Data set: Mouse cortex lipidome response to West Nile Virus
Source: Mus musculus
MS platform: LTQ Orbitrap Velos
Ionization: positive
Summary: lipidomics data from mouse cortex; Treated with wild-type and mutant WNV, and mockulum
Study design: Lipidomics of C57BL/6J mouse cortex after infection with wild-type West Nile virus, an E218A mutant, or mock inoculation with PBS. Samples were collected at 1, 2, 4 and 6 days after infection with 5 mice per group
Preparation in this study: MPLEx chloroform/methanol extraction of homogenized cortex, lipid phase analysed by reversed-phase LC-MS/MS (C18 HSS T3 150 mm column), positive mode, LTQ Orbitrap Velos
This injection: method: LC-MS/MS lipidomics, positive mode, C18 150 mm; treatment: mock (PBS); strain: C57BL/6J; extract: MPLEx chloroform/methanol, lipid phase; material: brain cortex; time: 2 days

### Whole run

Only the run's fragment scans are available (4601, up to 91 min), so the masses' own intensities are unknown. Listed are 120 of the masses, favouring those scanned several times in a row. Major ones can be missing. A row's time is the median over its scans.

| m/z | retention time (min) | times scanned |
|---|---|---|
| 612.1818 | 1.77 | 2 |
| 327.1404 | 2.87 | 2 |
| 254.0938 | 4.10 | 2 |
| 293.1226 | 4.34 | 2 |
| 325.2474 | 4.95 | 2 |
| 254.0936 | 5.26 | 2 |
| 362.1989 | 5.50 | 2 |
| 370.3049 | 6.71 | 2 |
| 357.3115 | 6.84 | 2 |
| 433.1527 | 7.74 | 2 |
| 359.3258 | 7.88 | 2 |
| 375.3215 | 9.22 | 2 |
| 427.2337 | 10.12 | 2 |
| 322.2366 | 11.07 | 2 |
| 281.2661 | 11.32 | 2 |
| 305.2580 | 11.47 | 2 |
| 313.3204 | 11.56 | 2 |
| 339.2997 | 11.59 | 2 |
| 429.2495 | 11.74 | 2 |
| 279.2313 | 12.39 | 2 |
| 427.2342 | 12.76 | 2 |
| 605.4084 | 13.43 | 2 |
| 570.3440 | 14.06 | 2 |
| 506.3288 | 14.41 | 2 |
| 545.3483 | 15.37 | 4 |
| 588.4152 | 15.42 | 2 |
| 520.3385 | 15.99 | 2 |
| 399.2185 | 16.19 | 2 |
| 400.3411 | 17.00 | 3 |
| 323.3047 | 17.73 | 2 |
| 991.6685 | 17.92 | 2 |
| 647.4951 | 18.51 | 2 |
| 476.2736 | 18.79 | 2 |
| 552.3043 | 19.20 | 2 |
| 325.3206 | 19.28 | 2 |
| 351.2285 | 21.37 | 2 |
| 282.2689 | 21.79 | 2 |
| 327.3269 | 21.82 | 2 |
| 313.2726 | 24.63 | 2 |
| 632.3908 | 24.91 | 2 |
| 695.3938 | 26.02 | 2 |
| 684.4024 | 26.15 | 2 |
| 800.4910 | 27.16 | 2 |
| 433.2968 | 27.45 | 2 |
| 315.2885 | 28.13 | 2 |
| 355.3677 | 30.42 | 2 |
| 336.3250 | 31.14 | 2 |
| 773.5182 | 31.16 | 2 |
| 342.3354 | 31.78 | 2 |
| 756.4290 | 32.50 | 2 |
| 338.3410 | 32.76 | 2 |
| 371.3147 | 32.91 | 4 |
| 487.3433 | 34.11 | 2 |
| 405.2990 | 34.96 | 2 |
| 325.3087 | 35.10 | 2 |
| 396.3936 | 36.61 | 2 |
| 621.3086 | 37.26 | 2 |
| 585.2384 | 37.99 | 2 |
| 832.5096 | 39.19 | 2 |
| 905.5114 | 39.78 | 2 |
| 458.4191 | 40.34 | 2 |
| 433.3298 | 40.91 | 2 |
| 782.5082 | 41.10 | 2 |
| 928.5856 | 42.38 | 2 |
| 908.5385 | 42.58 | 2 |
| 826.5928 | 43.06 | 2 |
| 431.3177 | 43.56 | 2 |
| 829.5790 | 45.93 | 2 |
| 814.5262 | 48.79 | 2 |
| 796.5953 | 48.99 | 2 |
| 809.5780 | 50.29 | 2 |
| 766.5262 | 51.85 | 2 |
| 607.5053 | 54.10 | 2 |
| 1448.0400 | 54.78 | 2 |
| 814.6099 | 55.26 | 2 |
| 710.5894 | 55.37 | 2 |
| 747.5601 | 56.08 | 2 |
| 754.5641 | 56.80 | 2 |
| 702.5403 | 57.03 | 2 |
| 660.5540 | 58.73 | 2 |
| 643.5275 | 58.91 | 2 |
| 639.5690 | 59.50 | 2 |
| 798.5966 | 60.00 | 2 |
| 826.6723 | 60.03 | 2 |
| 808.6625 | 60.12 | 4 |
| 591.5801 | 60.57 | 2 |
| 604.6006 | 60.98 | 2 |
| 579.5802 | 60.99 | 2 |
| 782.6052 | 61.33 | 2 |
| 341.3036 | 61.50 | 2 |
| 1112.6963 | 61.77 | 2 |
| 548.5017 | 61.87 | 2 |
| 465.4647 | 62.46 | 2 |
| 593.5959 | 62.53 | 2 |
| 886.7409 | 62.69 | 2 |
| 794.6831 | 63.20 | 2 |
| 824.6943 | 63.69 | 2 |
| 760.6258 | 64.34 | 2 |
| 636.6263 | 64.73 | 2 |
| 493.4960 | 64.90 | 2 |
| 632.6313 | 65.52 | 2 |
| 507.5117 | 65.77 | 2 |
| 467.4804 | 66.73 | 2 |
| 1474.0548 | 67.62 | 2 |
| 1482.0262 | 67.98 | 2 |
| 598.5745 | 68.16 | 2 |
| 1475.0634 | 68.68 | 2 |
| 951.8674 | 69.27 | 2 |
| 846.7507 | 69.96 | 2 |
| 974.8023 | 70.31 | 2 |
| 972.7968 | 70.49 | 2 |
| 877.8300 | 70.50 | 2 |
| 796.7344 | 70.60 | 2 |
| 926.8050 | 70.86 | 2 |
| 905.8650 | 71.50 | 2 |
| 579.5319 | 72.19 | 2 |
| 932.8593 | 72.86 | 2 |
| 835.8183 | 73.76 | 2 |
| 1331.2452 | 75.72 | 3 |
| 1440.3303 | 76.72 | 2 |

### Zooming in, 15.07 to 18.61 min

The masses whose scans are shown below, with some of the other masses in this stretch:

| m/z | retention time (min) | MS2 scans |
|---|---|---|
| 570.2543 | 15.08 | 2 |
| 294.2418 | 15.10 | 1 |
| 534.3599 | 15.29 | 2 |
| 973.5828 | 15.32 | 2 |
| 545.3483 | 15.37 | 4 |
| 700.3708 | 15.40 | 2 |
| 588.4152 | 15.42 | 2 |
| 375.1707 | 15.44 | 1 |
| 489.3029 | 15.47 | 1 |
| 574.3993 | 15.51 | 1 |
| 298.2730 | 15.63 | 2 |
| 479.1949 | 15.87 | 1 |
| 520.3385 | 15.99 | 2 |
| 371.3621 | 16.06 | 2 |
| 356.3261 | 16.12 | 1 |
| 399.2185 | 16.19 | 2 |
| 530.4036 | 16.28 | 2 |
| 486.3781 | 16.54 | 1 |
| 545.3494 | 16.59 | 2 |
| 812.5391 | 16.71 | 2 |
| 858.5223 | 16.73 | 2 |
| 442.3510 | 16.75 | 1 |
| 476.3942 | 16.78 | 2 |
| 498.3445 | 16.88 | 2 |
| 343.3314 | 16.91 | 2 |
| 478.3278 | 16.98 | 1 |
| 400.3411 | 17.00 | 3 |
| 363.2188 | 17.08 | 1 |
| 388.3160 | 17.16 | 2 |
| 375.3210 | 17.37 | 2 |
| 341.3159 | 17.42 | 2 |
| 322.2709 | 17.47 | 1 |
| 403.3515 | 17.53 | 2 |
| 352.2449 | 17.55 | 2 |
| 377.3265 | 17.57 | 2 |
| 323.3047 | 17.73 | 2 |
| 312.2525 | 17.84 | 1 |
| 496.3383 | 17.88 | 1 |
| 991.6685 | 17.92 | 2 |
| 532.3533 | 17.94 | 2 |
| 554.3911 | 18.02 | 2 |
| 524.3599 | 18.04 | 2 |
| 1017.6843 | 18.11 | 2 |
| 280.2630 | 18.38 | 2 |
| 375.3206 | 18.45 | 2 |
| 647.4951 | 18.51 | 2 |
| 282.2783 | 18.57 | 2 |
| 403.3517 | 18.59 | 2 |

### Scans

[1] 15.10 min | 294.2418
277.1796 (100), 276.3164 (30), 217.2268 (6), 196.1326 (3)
Tentative composition C18H32NO2+. This scan alone may not settle the call. Some main peaks are unassigned, so the spectrum may be mixed.

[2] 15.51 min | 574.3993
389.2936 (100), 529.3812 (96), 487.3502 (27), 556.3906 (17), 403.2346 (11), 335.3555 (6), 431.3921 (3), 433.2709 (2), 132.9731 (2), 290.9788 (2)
Neutral losses: H2O to 556.3906, CH3NO to 529.3812.

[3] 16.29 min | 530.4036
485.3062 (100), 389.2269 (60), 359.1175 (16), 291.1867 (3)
Tentative composition C29H56NO7+. This scan alone may not settle the call. Some main peaks are unassigned, so the spectrum may be mixed.

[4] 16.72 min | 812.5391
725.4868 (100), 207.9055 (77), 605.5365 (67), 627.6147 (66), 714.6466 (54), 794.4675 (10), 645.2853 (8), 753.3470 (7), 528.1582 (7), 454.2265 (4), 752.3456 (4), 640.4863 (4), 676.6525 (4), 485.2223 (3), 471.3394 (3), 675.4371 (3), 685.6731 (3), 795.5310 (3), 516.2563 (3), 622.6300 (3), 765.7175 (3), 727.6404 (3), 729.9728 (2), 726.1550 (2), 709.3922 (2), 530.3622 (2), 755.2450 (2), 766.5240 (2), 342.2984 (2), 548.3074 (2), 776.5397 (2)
Tentative composition C42H80NNaO10P+. Another ion of the same compound would help confirm this. Some main peaks are unassigned, so the spectrum may be mixed.

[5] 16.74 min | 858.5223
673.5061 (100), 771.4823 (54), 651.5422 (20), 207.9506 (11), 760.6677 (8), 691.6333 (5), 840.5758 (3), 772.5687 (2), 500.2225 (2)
Probably PS 40:6, C46H78NO10P, as [M+Na]+. Confidence 0.71.

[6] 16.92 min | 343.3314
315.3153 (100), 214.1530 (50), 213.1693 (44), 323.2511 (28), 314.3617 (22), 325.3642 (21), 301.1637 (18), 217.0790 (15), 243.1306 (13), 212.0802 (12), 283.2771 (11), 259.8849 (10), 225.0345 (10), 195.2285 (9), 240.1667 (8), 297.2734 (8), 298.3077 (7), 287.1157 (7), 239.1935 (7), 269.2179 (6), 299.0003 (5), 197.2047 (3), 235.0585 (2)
Tentative composition C20H43N2O2+. This scan alone may not settle the call. Some main peaks are unassigned, so the spectrum may be mixed.

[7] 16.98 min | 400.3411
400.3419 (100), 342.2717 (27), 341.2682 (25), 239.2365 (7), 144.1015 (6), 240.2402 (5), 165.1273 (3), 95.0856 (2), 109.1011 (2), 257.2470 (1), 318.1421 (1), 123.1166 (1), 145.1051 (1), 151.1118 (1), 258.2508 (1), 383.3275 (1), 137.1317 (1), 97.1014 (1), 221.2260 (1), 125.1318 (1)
Ion formula C23H46NO4+; adduct and structure open. Confidence 1.00. Likely class: Fatty Acyls.
Annotated peaks: 95.0856 C7H11+ | 109.1011 C8H13+ | 123.1166 C9H15+ | 144.1015 C7H14NO2+ | 165.1273 C11H17O+ | 239.2365 C16H31O+ | 257.2470 C16H33O2+ | 341.2682 C20H37O4+ (loss of C3H9N) | 400.3419 C23H46NO4+ precursor

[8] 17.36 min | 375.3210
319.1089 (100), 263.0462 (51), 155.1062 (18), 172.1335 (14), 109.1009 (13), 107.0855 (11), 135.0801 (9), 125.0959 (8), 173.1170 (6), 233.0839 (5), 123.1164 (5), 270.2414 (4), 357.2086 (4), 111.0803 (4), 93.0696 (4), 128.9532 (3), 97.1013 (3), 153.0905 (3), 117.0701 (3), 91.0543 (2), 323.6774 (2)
Fragments with one fitting formula: 173.1170 C9H17O3+, 172.1335 C9H18NO2+, 135.0801 C9H11O+, 125.0959 C8H13O+, 109.1009 C8H13+, 107.0855 C8H11+.

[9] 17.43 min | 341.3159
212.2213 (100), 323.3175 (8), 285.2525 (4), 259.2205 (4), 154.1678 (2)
Ion formula C20H41N2O2+; adduct and structure open. This scan alone may not settle the call. Some main peaks are unassigned, so the spectrum may be mixed.

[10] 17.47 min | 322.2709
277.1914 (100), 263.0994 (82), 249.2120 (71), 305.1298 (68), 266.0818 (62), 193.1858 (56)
Ion formula C18H37NNaO2+; adduct and structure open. Another ion of the same compound would help confirm this.

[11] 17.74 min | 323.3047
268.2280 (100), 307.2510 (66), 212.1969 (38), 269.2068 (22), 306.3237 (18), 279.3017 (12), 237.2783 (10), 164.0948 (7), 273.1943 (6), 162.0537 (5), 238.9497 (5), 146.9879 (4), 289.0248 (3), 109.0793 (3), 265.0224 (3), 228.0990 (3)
Ion formula C20H39N2O+; adduct and structure open. This scan alone may not settle the call. Some main peaks are unassigned, so the spectrum may be mixed.

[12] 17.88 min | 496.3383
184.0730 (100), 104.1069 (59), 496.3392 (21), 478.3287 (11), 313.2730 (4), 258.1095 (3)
[M+H]+ of LPC 16:0, C24H50NO7P (rule-based lipid annotation). Branching and the place of the chain on the backbone are not determined.
Annotated peaks: 104.1069 C5H14NO+ | 184.0730 C5H15NO4P+ | 478.3287 C24H49NO6P+ (loss of H2O) | 496.3392 C24H51NO7P+ precursor

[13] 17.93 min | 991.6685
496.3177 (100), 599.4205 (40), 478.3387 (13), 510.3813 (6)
Comes out with scan 12, and the two masses fit one molecule, C24H50NO7P, as [M+H]+ there and [2M+H]+ here. That would make the ion C48H101N2O14P2+.
Annotated peaks: 478.3387 C24H48NO8+ | 496.3177 C27H47NO5P+ | 599.4205 C30H65O7P2+

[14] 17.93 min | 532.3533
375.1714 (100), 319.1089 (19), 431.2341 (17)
Tentative formulas, best first: C31H51NO4P+ 0.39.

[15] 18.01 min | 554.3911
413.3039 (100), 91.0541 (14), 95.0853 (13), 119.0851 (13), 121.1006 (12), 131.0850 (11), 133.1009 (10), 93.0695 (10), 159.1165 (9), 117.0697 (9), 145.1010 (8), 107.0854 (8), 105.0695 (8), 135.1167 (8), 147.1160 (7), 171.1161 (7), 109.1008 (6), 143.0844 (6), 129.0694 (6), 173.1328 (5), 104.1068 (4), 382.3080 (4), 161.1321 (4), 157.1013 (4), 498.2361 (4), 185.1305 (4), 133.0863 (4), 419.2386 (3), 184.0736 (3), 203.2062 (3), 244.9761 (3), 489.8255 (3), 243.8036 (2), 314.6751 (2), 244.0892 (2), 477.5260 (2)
Fragments with one fitting formula: 171.1161 C13H15+, 159.1165 C12H15+, 147.1160 C11H15+, 145.1010 C11H13+, 135.1167 C10H15+, 133.1009 C10H13+, 131.0850 C10H11+, 129.0694 C10H9+, 121.1006 C9H13+, 119.0851 C9H11+, 117.0697 C9H9+, 109.1008 C8H13+, 107.0854 C8H11+, 105.0695 C8H9+, 95.0853 C7H11+, 93.0695 C7H9+, 91.0541 C7H7+.

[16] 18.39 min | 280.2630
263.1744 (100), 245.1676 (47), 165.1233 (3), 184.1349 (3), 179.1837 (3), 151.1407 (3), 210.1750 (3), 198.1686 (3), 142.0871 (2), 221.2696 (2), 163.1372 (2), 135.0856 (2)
Ion formula C18H34NO+; adduct and structure open. This scan alone may not settle the call. Some main peaks are unassigned, so the spectrum may be mixed.

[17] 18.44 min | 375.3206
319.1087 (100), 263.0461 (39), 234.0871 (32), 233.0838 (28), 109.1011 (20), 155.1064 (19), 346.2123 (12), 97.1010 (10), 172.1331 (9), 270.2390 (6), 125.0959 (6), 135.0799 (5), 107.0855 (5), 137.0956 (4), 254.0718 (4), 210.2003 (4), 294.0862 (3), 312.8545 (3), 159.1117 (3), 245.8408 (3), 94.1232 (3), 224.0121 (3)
Fragments with one fitting formula: 172.1331 C9H18NO2+, 155.1064 C9H15O2+, 125.0959 C8H13O+, 109.1011 C8H13+, 97.1010 C7H13+.

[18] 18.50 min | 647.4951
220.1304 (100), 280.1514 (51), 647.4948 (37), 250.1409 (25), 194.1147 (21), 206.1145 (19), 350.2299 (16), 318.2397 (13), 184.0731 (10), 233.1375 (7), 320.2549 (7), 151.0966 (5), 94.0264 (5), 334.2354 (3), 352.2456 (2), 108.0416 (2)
C36H68N2NaO6+; most likely C36H68N2O6 as [M+Na]+. No structure assigned. Confidence 0.76.
Annotated peaks: 94.0264 C3H5NNaO+ | 151.0966 C6H15O4+ | 194.1147 C9H17NNaO2+ | 206.1145 C10H17NNaO2+ | 220.1304 C11H19NNaO2+ | 233.1375 C11H21O5+ | 250.1409 C12H21NNaO3+ | 280.1514 C13H23NNaO4+ | 318.2397 C18H33NNaO2+ | 320.2549 C18H35NNaO2+ | 350.2299 C18H33NNaO4+ | 647.4948 C36H68N2NaO6+ precursor

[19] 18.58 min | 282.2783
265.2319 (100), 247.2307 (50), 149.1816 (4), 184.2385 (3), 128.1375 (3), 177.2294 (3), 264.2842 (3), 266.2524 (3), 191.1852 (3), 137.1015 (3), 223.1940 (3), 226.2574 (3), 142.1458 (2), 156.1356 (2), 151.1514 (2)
Tentative composition C18H36NO+. Some main peaks are unassigned, so the spectrum may be mixed.

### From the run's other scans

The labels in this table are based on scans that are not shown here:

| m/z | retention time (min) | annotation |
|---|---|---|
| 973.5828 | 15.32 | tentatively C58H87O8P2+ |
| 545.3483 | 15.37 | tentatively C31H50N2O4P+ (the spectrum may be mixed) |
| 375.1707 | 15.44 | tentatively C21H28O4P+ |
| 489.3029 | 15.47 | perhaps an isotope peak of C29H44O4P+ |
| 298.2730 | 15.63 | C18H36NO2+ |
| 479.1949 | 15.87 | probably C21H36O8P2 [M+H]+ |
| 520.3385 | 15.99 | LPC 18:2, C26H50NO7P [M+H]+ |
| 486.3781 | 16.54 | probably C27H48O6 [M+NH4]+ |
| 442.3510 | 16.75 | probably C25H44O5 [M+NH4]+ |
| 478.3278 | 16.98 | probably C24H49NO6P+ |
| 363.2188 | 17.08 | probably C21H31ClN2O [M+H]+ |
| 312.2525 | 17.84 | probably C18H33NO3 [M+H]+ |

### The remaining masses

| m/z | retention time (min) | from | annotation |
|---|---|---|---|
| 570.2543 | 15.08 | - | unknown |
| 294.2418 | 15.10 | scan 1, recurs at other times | tentatively C18H32NO2+ (the spectrum may be mixed) (perhaps background, or a peak's tail) |
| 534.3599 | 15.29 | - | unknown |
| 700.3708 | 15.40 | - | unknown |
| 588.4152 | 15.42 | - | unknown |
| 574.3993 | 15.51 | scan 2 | unknown |
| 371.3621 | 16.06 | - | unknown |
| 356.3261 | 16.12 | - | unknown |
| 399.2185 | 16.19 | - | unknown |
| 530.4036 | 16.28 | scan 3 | tentatively C29H56NO7+ (the spectrum may be mixed) |
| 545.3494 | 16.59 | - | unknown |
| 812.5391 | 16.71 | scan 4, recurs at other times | tentatively C42H80NNaO10P+ (the spectrum may be mixed) (perhaps background, or a peak's tail) |
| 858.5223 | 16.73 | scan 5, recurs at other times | likely PS 40:6, C46H78NO10P [M+Na]+ (perhaps background, or a peak's tail) |
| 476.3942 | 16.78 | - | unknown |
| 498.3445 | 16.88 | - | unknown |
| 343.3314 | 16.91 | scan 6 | tentatively C20H43N2O2+ (the spectrum may be mixed) |
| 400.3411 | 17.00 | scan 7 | C23H46NO4+ |
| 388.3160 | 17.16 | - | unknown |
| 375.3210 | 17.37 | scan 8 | unknown |
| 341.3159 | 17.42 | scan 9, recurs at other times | probably C20H41N2O2+ (the spectrum may be mixed) (perhaps background, or a peak's tail) |
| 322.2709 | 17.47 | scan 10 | probably C18H37NNaO2+ |
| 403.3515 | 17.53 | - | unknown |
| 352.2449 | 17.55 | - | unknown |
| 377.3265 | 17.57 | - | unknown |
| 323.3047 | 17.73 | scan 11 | probably C20H39N2O+ (the spectrum may be mixed) |
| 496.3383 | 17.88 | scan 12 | LPC 16:0, C24H50NO7P [M+H]+ |
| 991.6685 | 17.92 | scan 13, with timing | probably [2M+H]+ of the molecule that gives 496.3383 (LPC 16:0) |
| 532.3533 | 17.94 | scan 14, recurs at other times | unknown (perhaps background, or a peak's tail) |
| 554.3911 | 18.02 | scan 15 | unknown |
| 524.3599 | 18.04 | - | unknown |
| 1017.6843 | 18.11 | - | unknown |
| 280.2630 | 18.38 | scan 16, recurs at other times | probably C18H34NO+ (the spectrum may be mixed) (perhaps background, or a peak's tail) |
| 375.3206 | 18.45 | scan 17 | unknown |
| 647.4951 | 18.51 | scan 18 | probably C36H68N2O6 [M+Na]+ |
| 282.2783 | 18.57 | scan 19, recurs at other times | tentatively C18H36NO+ (the spectrum may be mixed) (perhaps background, or a peak's tail) |
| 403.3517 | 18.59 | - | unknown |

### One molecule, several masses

- At 17.88 min, 2 masses probably come from one molecule, LPC 16:0 (C24H50NO7P): 496.3383 [M+H]+ and 991.6685 [2M+H]+.